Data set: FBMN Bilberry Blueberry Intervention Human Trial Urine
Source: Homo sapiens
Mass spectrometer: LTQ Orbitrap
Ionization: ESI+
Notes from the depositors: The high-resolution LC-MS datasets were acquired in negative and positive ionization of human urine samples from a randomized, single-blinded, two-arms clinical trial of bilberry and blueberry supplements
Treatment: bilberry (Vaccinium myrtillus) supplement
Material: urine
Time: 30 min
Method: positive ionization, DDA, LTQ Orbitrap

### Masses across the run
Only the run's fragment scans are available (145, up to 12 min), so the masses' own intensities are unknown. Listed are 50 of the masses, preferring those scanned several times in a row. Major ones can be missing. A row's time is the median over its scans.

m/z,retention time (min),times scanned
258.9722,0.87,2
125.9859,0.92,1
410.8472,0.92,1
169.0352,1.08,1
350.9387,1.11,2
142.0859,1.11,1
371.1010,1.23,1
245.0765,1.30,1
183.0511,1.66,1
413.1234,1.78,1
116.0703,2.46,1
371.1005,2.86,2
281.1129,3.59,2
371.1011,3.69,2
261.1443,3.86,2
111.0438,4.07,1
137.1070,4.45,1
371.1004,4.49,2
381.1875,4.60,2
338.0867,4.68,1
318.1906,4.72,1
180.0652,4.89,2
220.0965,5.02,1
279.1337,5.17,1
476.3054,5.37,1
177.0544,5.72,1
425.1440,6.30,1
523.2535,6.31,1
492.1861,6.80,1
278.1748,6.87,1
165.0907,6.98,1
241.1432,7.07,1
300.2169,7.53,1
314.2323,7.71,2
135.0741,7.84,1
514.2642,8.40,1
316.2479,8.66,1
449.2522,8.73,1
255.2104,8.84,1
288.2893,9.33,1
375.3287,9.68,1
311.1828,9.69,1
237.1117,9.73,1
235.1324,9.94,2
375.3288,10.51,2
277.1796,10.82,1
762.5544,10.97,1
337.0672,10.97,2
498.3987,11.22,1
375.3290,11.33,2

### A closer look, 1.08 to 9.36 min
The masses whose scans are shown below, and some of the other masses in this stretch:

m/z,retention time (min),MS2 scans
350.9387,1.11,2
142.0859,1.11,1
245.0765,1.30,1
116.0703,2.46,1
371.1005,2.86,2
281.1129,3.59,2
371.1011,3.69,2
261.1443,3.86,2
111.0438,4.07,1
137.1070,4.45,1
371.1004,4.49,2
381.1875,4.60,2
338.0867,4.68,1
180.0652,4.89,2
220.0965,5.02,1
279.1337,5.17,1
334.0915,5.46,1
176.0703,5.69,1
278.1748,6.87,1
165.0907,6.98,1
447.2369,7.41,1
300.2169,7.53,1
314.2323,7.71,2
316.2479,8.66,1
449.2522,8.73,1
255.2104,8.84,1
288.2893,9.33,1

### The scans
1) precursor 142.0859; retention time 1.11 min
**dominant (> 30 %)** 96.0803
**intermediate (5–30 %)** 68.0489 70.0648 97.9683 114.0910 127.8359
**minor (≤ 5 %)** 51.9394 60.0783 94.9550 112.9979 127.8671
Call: The ion is C7H12NO2+. Class: Carboxylic acids and derivatives.
Annotated peaks: 114.0910 C6H12NO+ (CO lost); 96.0803 C6H10N+ (CH2O2 lost); 70.0648 C4H8N+ (C3H4O2 lost); 68.0489 C4H6N+ (C3H6O2 lost)

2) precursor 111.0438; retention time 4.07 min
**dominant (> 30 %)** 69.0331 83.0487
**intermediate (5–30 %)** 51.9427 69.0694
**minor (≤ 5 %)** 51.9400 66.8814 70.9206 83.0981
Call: The ion is C6H7O2+.
Annotated peaks: 83.0487 C5H7O+ (CO lost); 69.0331 C4H5O+ (C2H2O lost)

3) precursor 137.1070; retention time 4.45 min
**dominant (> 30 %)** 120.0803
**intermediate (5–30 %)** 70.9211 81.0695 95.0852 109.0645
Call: The ion is C8H13N2+.
Annotated peaks: 120.0803 C8H10N+ (NH3 lost); 95.0852 C7H11+ (CH2N2 lost); 81.0695 C6H9+ (C2H4N2 lost)

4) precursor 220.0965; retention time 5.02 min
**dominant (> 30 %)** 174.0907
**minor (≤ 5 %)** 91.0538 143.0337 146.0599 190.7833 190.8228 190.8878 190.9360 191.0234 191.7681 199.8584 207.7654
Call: The ion is C12H14NO3+.
Annotated peaks: 174.0907 C11H12NO+ (CH2O2 lost); 91.0538 C7H7+

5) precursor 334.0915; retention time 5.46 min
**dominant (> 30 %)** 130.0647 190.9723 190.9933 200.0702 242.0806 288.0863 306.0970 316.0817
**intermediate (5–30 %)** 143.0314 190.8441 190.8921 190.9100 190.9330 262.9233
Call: The ion is C16H16NO7+.
Annotated peaks: 316.0817 C16H14NO6+ (H2O lost); 306.0970 C15H16NO6+ (CO lost); 288.0863 C15H14NO5+ (CH2O2 lost); 242.0806 C14H12NO3+ (C2H4O4 lost); 200.0702 C12H10NO2+; 130.0647 C9H8N+

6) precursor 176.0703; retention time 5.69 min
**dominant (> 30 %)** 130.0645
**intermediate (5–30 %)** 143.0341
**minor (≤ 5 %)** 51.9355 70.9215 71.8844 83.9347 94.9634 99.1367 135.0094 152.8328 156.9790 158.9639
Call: C10H10NO2+; most likely C10H9NO2 as [M+H]+. No structure assigned.
Candidates for C10H9NO2 [M+H]+, with the chance of each: Indole-3-acetic acid, O=C(O)Cc1c[nH]c2ccccc12 0.13; other 0.87
Annotated peaks: 130.0645 C9H8N+ (CH2O2 lost)

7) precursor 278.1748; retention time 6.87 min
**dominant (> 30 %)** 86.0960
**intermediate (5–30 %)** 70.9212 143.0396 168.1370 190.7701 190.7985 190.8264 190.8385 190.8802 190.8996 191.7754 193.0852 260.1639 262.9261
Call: The ion is C16H24NO3+.
Annotated peaks: 260.1639 C16H22NO2+ (H2O lost); 193.0852 C11H13O3+ (C5H11N lost); 168.1370 C10H18NO+; 86.0960 C5H12N+

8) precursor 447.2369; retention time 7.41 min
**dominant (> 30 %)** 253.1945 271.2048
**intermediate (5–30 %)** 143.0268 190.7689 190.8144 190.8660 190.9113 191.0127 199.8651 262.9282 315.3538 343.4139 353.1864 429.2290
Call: The ion is C25H35O7+.
Annotated peaks: 271.2048 C19H27O+; 253.1945 C19H25+

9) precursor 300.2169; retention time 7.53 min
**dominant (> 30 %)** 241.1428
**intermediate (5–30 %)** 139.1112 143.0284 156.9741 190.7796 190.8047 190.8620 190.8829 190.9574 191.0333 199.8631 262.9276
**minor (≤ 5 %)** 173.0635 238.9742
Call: The ion is C16H30NO4+.
Annotated peaks: 241.1428 C13H21O4+ (C3H9N lost); 139.1112 C9H15O+

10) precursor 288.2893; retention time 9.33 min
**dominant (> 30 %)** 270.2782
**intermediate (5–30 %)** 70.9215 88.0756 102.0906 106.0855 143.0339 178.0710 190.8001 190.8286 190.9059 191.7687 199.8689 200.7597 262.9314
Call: The ion is C17H38NO2+.
Annotated peaks: 270.2782 C17H36NO+ (H2O lost); 106.0855 C4H12NO2+; 102.0906 C5H12NO+; 88.0756 C4H10NO+

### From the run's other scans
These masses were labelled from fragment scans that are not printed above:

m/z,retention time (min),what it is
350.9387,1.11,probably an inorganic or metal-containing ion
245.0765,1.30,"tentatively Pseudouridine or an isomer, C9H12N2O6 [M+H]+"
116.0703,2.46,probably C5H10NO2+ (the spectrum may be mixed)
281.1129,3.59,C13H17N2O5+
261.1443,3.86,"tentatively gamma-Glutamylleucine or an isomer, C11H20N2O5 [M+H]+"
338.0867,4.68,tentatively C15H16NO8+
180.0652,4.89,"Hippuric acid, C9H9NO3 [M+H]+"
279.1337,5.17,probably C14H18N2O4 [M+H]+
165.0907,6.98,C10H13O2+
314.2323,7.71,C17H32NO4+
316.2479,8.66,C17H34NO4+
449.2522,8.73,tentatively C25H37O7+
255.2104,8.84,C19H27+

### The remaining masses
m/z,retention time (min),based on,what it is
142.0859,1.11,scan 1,C7H12NO2+
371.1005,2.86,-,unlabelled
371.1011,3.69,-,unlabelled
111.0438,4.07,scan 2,C6H7O2+
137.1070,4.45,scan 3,C8H13N2+
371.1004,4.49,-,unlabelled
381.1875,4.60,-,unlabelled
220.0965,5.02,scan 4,C12H14NO3+
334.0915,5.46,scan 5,C16H16NO7+
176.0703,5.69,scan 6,probably C10H9NO2 [M+H]+
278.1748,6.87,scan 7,C16H24NO3+
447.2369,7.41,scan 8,C25H35O7+
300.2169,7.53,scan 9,C16H30NO4+
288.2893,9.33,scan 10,C17H38NO2+